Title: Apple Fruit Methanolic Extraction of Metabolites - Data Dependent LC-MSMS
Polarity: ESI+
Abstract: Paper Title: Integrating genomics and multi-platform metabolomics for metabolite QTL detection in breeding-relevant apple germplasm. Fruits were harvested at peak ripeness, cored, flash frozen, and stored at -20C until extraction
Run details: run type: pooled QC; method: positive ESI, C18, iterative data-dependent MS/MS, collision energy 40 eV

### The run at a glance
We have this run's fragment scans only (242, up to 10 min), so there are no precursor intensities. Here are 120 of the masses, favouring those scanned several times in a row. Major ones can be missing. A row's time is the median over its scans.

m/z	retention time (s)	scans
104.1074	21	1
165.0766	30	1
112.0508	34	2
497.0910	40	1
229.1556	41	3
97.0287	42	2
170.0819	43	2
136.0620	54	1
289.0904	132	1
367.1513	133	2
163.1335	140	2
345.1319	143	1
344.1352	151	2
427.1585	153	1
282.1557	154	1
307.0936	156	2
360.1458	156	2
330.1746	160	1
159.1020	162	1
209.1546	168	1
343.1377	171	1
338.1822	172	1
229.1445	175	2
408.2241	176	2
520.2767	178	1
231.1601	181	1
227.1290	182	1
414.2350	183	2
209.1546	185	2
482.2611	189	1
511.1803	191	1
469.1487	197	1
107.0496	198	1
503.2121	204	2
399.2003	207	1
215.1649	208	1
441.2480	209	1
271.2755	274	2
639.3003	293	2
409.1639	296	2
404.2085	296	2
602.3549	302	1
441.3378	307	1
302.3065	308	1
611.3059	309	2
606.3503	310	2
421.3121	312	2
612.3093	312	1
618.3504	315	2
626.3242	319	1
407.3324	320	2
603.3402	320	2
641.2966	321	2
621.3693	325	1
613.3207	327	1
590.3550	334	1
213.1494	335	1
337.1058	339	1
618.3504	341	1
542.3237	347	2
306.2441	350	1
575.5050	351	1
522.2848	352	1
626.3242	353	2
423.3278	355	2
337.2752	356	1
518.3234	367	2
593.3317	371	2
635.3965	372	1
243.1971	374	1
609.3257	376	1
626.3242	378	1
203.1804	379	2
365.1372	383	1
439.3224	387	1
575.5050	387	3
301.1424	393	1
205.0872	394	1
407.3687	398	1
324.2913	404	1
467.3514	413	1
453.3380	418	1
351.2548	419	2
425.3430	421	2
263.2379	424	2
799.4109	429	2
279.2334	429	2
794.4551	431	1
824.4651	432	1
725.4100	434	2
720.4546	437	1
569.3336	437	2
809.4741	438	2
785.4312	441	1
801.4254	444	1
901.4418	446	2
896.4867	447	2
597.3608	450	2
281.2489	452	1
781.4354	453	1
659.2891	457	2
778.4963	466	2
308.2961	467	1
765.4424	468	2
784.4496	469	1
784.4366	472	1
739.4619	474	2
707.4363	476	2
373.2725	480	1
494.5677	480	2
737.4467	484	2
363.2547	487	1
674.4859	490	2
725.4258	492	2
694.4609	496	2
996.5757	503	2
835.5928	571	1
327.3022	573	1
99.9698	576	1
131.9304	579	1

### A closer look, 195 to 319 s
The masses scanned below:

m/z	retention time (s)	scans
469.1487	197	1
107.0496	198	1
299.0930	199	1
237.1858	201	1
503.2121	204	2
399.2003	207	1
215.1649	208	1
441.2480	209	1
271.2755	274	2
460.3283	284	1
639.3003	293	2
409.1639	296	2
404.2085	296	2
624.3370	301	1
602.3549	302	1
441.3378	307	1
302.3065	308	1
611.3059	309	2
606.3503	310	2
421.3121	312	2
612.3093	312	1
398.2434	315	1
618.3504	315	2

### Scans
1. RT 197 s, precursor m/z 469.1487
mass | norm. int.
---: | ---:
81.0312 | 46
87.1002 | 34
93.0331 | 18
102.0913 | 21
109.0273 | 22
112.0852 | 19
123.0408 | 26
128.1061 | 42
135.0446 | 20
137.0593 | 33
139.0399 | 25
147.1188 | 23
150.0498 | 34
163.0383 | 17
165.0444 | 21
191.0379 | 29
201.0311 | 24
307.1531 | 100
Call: Small ions: 139.0399 C7H7O3+.

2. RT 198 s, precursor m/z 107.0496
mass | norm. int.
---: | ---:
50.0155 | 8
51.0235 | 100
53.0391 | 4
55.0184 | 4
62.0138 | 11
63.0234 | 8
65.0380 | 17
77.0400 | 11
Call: Composition C7H7O+; not identified further. This scan alone may not settle the call.
Peak formulas, by exact mass:
- m/z 51.0235 C4H3+ (loss of C3H4O)
- m/z 53.0391 C4H5+ (loss of C3H2O)
- m/z 63.0234 C5H3+ (loss of C2H4O)
- m/z 65.0380 C5H5+ (loss of C2H2O)

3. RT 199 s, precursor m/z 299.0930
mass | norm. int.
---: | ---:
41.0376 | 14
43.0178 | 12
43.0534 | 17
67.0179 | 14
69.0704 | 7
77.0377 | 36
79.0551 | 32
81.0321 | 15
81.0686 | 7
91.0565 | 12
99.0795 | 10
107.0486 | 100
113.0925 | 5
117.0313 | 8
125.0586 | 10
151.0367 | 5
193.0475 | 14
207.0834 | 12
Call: C17H15O5+; most likely C17H14O5 as [M+H]+. No structure assigned.
Peak formulas, by exact mass:
- m/z 43.0178 C2H3O+
- m/z 43.0534 C3H7+
- m/z 67.0179 C4H3O+
- m/z 69.0704 C5H9+
- m/z 79.0551 C6H7+
- m/z 107.0486 C7H7O+ (loss of C10H8O4)

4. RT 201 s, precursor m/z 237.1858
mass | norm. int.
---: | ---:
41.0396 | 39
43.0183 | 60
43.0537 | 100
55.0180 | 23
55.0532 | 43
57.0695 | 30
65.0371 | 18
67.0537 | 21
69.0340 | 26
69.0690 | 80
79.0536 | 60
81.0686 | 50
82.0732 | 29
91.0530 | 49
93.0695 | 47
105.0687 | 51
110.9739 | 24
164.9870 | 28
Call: Composition C15H25O2+; not identified further.
Peak formulas, by exact mass:
- m/z 41.0396 C3H5+ (loss of C12H20O2)
- m/z 43.0183 C2H3O+ (loss of C13H22O)
- m/z 43.0537 C3H7+ (loss of C12H18O2)
- m/z 55.0180 C3H3O+ (loss of C12H22O)
- m/z 57.0695 C4H9+ (loss of C11H16O2)
- m/z 67.0537 C5H7+ (loss of C10H18O2)
- m/z 69.0340 C4H5O+ (loss of C11H20O)
- m/z 79.0536 C6H7+ (loss of C9H18O2)
- m/z 93.0695 C7H9+ (loss of C8H16O2)

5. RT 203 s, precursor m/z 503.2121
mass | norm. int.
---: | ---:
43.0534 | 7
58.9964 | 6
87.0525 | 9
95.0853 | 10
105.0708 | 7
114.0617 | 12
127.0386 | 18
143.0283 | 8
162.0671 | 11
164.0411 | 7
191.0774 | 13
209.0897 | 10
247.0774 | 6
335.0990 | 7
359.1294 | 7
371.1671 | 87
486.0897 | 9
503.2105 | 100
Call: Tentative composition C21H36NaO12+.
Peak formulas, by exact mass:
- m/z 43.0534 C3H7+
- m/z 95.0853 C7H11+
- m/z 105.0708 C8H9+
- m/z 127.0386 C6H7O3+
- m/z 162.0671 C10H10O2+•
- m/z 247.0774 C17H11O2+
- m/z 335.0990 C13H19O10+ (loss of C8H17NaO2)
- m/z 371.1671 C16H28NaO8+ (loss of C5H8O4)
- m/z 503.2105 precursor

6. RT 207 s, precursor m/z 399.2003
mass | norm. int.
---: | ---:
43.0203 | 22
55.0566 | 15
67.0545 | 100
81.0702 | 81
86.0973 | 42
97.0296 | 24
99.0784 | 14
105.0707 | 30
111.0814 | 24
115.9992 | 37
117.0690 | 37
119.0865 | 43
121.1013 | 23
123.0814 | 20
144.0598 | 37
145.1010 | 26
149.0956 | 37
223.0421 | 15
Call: Small ions: 145.1010 C11H13+, 123.0814 C8H11O+, 121.1013 C9H13+, 119.0865 C9H11+, 111.0814 C7H11O+, 105.0707 C8H9+, 97.0296 C5H5O2+, 86.0973 C5H12N+, 81.0702 C6H9+, 67.0545 C5H7+.

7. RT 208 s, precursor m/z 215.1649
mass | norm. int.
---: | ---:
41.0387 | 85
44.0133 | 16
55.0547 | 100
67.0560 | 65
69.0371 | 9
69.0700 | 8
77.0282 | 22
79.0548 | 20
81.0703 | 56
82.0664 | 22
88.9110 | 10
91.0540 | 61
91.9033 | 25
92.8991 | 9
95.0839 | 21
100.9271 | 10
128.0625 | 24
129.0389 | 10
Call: Tentative composition C12H23O3+.
Peak formulas, by exact mass:
- m/z 41.0387 C3H5+ (loss of C9H18O3)
- m/z 55.0547 C4H7+ (loss of C8H16O3)
- m/z 69.0700 C5H9+ (loss of C7H14O3)
- m/z 79.0548 C6H7+
- m/z 81.0703 C6H9+ (loss of C6H14O3)
- m/z 91.0540 C7H7+

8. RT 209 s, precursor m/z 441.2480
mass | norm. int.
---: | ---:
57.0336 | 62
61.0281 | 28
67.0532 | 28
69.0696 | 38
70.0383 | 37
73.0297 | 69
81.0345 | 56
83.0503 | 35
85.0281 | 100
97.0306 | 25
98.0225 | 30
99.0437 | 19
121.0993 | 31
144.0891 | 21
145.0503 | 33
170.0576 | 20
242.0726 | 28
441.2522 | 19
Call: C21H38NaO8+; most likely C21H38O8 as [M+Na]+. No structure assigned. This scan alone may not settle the call.
Peak formulas, by exact mass:
- m/z 57.0336 C3H5O+
- m/z 61.0281 C2H5O2+
- m/z 69.0696 C5H9+
- m/z 81.0345 C5H5O+
- m/z 83.0503 C5H7O+
- m/z 85.0281 C4H5O2+
- m/z 99.0437 C5H7O2+
- m/z 145.0503 C6H9O4+
- m/z 170.0576 C8H10O4+•

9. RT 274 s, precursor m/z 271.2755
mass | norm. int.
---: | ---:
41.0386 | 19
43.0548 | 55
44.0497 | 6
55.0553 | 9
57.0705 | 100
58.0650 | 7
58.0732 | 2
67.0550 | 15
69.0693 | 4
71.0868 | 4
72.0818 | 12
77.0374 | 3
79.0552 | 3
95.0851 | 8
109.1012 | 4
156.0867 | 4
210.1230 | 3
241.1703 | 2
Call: C16H35N2O+; most likely C16H34N2O as [M+H]+. No structure assigned.
Peak formulas, by exact mass:
- m/z 41.0386 C3H5+
- m/z 43.0548 C3H7+
- m/z 44.0497 C2H6N+
- m/z 55.0553 C4H7+
- m/z 57.0705 C4H9+
- m/z 58.0650 C3H8N+
- m/z 67.0550 C5H7+
- m/z 69.0693 C5H9+
- m/z 72.0818 C4H10N+ (loss of C12H25NO)
- m/z 95.0851 C7H11+

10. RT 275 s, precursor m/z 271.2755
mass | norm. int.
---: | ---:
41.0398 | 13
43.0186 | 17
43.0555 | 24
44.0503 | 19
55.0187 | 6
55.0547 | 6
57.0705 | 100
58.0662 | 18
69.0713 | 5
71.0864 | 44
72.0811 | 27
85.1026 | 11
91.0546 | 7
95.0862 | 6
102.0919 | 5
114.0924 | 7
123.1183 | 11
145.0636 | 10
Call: C16H35N2O+; most likely C16H34N2O as [M+H]+. No structure assigned.
Peak formulas, by exact mass:
- m/z 43.0186 C2H3O+
- m/z 44.0503 C2H6N+
- m/z 55.0187 C3H3O+
- m/z 55.0547 C4H7+
- m/z 57.0705 C4H9+
- m/z 58.0662 C3H8N+
- m/z 71.0864 C5H11+
- m/z 72.0811 C4H10N+ (loss of C12H25NO)
- m/z 91.0546 C7H7+
- m/z 95.0862 C7H11+
- m/z 102.0919 C5H12NO+ (loss of C11H23N)
- m/z 114.0924 C6H12NO+ (loss of C10H23N)

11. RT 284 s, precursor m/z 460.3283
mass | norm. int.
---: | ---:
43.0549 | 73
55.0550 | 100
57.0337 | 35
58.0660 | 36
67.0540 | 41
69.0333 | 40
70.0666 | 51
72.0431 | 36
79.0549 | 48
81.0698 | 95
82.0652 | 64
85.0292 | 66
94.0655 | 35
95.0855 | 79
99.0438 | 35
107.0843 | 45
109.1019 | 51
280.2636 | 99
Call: Mass differences fit C6H12O6 to 280.2636. Ranked ion formulas (unconfirmed): C24H46NO7+, score 0.55. If C24H46NO7+: assigned ions: 280.2636 C18H34NO+, 109.1019 C8H13+, 99.0438 C5H7O2+, 95.0855 C7H11+, 85.0292 C4H5O2+, 81.0698 C6H9+, 79.0549 C6H7+, 69.0333 C4H5O+, 67.0540 C5H7+, 57.0337 C3H5O+, 55.0550 C4H7+, 43.0549 C3H7+.

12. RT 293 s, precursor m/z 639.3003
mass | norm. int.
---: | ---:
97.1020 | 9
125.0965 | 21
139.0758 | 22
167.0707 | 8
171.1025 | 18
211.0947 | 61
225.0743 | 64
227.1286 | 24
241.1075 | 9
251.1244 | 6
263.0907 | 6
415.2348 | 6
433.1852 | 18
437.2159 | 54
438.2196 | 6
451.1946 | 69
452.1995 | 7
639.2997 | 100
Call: Small ions: 171.1025 C9H15O3+, 97.1020 C7H13+.

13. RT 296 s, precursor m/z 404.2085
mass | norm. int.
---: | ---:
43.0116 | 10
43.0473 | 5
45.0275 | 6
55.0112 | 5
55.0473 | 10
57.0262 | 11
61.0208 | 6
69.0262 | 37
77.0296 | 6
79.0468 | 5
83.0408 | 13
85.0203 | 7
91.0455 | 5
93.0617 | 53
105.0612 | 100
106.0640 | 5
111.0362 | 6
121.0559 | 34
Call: Tentative composition C22H30NO6+. Much of the strong signal is not assigned to this ion.

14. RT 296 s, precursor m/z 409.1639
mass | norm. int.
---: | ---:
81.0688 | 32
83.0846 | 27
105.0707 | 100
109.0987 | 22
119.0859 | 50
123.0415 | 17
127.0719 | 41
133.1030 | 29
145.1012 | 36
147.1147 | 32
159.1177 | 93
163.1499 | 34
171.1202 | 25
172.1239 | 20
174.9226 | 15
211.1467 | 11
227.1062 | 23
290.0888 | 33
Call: Tentative composition C22H26NaO6+.
Peak formulas, by exact mass:
- m/z 105.0707 C8H9+
- m/z 119.0859 C9H11+
- m/z 123.0415 C5H8NaO2+
- m/z 145.1012 C11H13+
- m/z 159.1177 C12H15+

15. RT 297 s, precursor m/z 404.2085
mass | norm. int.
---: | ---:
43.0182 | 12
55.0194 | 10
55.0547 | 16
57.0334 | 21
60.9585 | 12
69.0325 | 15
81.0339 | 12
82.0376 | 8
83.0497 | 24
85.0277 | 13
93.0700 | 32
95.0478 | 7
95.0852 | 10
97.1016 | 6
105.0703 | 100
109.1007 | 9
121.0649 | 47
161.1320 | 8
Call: C22H30NO6+; most likely C22H26O6 as [M+NH4]+. No structure assigned.
Possible structures for C22H26O6 [M+NH4]+ (probability):
- 19% Cc1ccc(C2OC3COC(c4ccc(C)cc4)OC3C(C(O)CO)O2)cc1
- 10% Cc1ccc(C2OCC(C(O)C(O)C3COC(c4ccc(C)cc4)O3)O2)cc1
- 6% Cc1ccc(C2OCC(C3OC(c4ccc(C)cc4)OC3C(O)CO)O2)cc1
- 5% Cc1cccc(C2OC3COC(c4cccc(C)c4)OC3C(C(O)CO)O2)c1
- 4% Cc1ccccc1C1OC2COC(c3ccccc3C)OC2C(C(O)CO)O1
- 56% not listed
Peak formulas, by exact mass:
- m/z 43.0182 C2H3O+
- m/z 55.0547 C4H7+
- m/z 57.0334 C3H5O+
- m/z 81.0339 C5H5O+
- m/z 83.0497 C5H7O+
- m/z 85.0277 C4H5O2+
- m/z 93.0700 C7H9+
- m/z 95.0852 C7H11+
- m/z 97.1016 C7H13+
- m/z 105.0703 C8H9+
- m/z 109.1007 C8H13+
- m/z 121.0649 C8H9O+
- m/z 161.1320 C12H17+

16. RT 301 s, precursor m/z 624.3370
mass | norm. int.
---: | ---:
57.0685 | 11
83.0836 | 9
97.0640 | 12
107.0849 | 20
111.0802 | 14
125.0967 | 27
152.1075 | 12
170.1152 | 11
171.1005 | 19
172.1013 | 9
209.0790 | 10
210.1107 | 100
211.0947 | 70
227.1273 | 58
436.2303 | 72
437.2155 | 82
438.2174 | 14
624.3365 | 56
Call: C30H51NNaO11+; most likely C30H51NO11 as [M+Na]+. No structure assigned.
Peak formulas, by exact mass:
- m/z 97.0640 C6H9O+
- m/z 107.0849 C8H11+
- m/z 111.0802 C7H11O+
- m/z 125.0967 C8H13O+
- m/z 152.1075 C9H14NO+
- m/z 170.1152 C7H17NNaO2+
- m/z 171.1005 C7H16NaO3+
- m/z 209.0790 C9H14NaO4+
- m/z 210.1107 C9H17NNaO3+
- m/z 211.0947 C9H16NaO4+
- m/z 436.2303 C21H35NNaO7+ (loss of C9H16O4)
- m/z 624.3365 precursor

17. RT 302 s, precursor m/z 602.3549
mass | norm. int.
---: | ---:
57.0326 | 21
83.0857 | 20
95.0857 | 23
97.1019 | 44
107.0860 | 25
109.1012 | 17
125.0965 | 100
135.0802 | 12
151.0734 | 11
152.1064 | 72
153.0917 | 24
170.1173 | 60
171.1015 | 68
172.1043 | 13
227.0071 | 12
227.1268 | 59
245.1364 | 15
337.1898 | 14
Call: Appears at about the same time as scan 16, and the two masses fit one molecule, C30H51NO11, as [M+Na]+ there and [M+H]+ here. That would make the ion C30H52NO11+.
Peak formulas, by exact mass:
- m/z 83.0857 C6H11+
- m/z 95.0857 C7H11+
- m/z 97.1019 C7H13+
- m/z 107.0860 C8H11+
- m/z 109.1012 C8H13+
- m/z 125.0965 C8H13O+
- m/z 135.0802 C9H11O+
- m/z 152.1064 C9H14NO+
- m/z 153.0917 C9H13O2+
- m/z 170.1173 C9H16NO2+
- m/z 171.1015 C9H15O3+
- m/z 227.0071 C8H5NO7+•
- m/z 337.1898 C18H27NO5+•

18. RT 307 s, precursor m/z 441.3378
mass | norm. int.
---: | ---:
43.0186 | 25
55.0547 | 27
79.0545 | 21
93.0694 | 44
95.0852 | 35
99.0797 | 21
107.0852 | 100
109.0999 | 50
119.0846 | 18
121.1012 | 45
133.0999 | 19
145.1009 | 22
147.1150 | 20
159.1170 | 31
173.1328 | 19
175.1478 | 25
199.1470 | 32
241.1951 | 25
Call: Composition C29H45O3+; not identified further.
Peak formulas, by exact mass:
- m/z 43.0186 C2H3O+
- m/z 55.0547 C4H7+
- m/z 79.0545 C6H7+
- m/z 93.0694 C7H9+
- m/z 95.0852 C7H11+
- m/z 99.0797 C6H11O+
- m/z 107.0852 C8H11+
- m/z 121.1012 C9H13+
- m/z 145.1009 C11H13+
- m/z 159.1170 C12H15+
- m/z 173.1328 C13H17+
- m/z 175.1478 C13H19+
- m/z 241.1951 C18H25+

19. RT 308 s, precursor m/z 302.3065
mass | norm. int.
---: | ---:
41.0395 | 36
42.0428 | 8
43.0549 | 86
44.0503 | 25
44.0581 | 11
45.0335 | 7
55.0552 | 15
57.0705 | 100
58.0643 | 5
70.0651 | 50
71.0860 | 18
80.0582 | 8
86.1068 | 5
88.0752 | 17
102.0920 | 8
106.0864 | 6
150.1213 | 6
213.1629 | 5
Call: Composition C18H40NO2+; not identified further.
Peak formulas, by exact mass:
- m/z 41.0395 C3H5+
- m/z 43.0549 C3H7+
- m/z 45.0335 C2H5O+
- m/z 55.0552 C4H7+
- m/z 57.0705 C4H9+
- m/z 71.0860 C5H11+

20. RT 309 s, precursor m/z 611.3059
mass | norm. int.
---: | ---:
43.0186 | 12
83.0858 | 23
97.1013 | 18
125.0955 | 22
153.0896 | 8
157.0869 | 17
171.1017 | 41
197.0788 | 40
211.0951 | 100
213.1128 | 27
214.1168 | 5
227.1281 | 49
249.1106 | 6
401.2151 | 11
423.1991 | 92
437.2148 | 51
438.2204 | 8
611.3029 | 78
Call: Tentative composition C29H48NaO12+.
Peak formulas, by exact mass:
- m/z 43.0186 C2H3O+
- m/z 83.0858 C6H11+
- m/z 97.1013 C7H13+
- m/z 125.0955 C8H13O+
- m/z 153.0896 C7H14NaO2+
- m/z 157.0869 C8H13O3+
- m/z 171.1017 C9H15O3+
- m/z 197.0788 C8H14NaO4+
- m/z 211.0951 C9H16NaO4+
- m/z 213.1128 C11H17O4+
- m/z 227.1281 C12H19O4+
- m/z 249.1106 C12H18NaO4+
- m/z 401.2151 C18H34NaO8+
- m/z 423.1991 C20H32NaO8+ (loss of C9H16O4)
- m/z 437.2148 C21H34NaO8+ (loss of C8H14O4)
- m/z 611.3029 precursor

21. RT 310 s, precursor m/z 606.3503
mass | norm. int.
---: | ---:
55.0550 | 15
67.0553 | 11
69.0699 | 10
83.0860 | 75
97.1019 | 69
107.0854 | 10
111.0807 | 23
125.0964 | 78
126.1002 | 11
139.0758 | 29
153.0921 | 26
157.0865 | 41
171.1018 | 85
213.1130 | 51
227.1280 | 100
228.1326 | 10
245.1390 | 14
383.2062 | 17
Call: Tentative composition C29H52NO12+.
Peak formulas, by exact mass:
- m/z 55.0550 C4H7+
- m/z 67.0553 C5H7+
- m/z 69.0699 C5H9+
- m/z 83.0860 C6H11+
- m/z 97.1019 C7H13+
- m/z 107.0854 C8H11+
- m/z 111.0807 C7H11O+
- m/z 125.0964 C8H13O+
- m/z 139.0758 C8H11O2+
- m/z 153.0921 C9H13O2+
- m/z 157.0865 C8H13O3+
- m/z 171.1018 C9H15O3+
- m/z 213.1130 C11H17O4+
- m/z 227.1280 C12H19O4+
- m/z 245.1390 C12H21O5+
- m/z 383.2062 C20H31O7+

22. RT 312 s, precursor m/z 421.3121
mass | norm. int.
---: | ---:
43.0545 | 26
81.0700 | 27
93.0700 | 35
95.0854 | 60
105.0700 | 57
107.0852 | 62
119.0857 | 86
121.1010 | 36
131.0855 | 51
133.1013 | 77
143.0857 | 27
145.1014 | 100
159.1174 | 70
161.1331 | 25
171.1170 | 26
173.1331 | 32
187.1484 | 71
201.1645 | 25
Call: Composition C29H41O2+; not identified further.
Peak formulas, by exact mass:
- m/z 43.0545 C3H7+
- m/z 81.0700 C6H9+
- m/z 93.0700 C7H9+
- m/z 95.0854 C7H11+
- m/z 105.0700 C8H9+
- m/z 107.0852 C8H11+
- m/z 119.0857 C9H11+
- m/z 121.1010 C9H13+
- m/z 131.0855 C10H11+
- m/z 133.1013 C10H13+
- m/z 143.0857 C11H11+
- m/z 145.1014 C11H13+
- m/z 159.1174 C12H15+
- m/z 161.1331 C12H17+
- m/z 171.1170 C13H15+
- m/z 173.1331 C13H17+
- m/z 187.1484 C14H19+
- m/z 201.1645 C15H21+

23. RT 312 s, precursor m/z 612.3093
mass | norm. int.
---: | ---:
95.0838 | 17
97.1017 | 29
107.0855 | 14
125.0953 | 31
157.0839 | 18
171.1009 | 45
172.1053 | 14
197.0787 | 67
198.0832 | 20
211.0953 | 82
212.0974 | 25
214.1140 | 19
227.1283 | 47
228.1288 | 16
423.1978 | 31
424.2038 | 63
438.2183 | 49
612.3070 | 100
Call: Tentative composition C29H48NaO12+.

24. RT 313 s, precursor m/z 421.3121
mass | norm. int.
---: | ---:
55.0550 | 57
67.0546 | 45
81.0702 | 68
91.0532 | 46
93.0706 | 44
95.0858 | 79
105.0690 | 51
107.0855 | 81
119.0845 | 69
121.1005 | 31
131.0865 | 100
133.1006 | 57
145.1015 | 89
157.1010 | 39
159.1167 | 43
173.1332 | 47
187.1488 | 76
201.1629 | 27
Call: Composition C29H41O2+; not identified further.
Peak formulas, by exact mass:
- m/z 55.0550 C4H7+
- m/z 67.0546 C5H7+
- m/z 81.0702 C6H9+
- m/z 93.0706 C7H9+
- m/z 95.0858 C7H11+
- m/z 107.0855 C8H11+
- m/z 121.1005 C9H13+
- m/z 131.0865 C10H11+
- m/z 133.1006 C10H13+
- m/z 145.1015 C11H13+
- m/z 157.1010 C12H13+
- m/z 159.1167 C12H15+
- m/z 173.1332 C13H17+
- m/z 187.1488 C14H19+

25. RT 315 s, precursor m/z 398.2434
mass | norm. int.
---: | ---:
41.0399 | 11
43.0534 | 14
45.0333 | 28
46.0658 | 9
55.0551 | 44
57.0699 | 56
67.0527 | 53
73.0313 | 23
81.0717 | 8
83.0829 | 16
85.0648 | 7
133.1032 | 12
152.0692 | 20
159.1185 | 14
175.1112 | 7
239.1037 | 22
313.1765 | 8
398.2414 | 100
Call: [M+Na]+ of C21H33N3O3; best candidate, uncertain: CC(C)(C)C(=O)Nc1cc(NC(=O)C(C)(C)C)cc(NC(=O)C(C)(C)C)c1. Another ion of the same compound would help confirm this.
Peak formulas, by exact mass:
- m/z 43.0534 C3H7+
- m/z 45.0333 C2H5O+
- m/z 46.0658 C2H8N+
- m/z 55.0551 C4H7+
- m/z 57.0699 C4H9+
- m/z 85.0648 C5H9O+
- m/z 152.0692 C6H11NNaO2+
- m/z 175.1112 C12H15O+
- m/z 398.2414 precursor

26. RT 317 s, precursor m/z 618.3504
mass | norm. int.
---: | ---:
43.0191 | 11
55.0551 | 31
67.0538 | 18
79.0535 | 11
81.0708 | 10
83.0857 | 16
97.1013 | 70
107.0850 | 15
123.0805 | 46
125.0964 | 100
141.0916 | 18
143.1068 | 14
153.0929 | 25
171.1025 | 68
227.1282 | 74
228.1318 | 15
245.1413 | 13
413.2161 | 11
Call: Small ions: 171.1025 C9H15O3+, 141.0916 C8H13O2+, 107.0850 C8H11+, 97.1013 C7H13+, 83.0857 C6H11+, 81.0708 C6H9+, 79.0535 C6H7+, 67.0538 C5H7+, 55.0551 C4H7+.

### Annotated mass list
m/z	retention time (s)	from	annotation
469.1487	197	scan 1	unassigned
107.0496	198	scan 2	probably C7H7O+
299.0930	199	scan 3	probably C17H14O5 [M+H]+
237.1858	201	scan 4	C15H25O2+
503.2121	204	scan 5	tentatively C21H36NaO12+
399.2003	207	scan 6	unassigned
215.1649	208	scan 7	tentatively C12H23O3+
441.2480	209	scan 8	probably C21H38O8 [M+Na]+
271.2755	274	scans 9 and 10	probably C16H34N2O [M+H]+
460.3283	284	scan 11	unassigned
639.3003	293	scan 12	unassigned
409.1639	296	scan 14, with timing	probably [M+Na]+ of the molecule that gives 404.2085 (C22H26O6)
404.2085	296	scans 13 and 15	probably C22H26O6 [M+NH4]+
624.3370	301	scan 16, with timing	probably [M+Na]+ of the molecule that gives 602.3549 (C30H51NO11)
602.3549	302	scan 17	probably C30H51NO11 [M+H]+
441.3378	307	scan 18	C29H45O3+
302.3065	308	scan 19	C18H40NO2+
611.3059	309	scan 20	tentatively C29H48NaO12+
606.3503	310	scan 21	tentatively C29H52NO12+
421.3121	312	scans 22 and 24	C29H41O2+
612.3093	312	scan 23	perhaps an isotope peak of C29H48NaO12+
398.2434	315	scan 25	tentatively CC(C)(C)C(=O)Nc1cc(NC(=O)C(C)(C)C)cc(NC(=O)C(C)(C)C)c1, C21H33N3O3 [M+Na]+, usually a lab contaminant
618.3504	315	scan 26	unassigned

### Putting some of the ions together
- At 296 s, 2 masses probably come from one molecule, C22H26O6: 404.2085 [M+NH4]+ and 409.1639 [M+Na]+.
- At 302 s, 2 masses probably come from one molecule, C30H51NO11: 602.3549 [M+H]+ and 624.3370 [M+Na]+.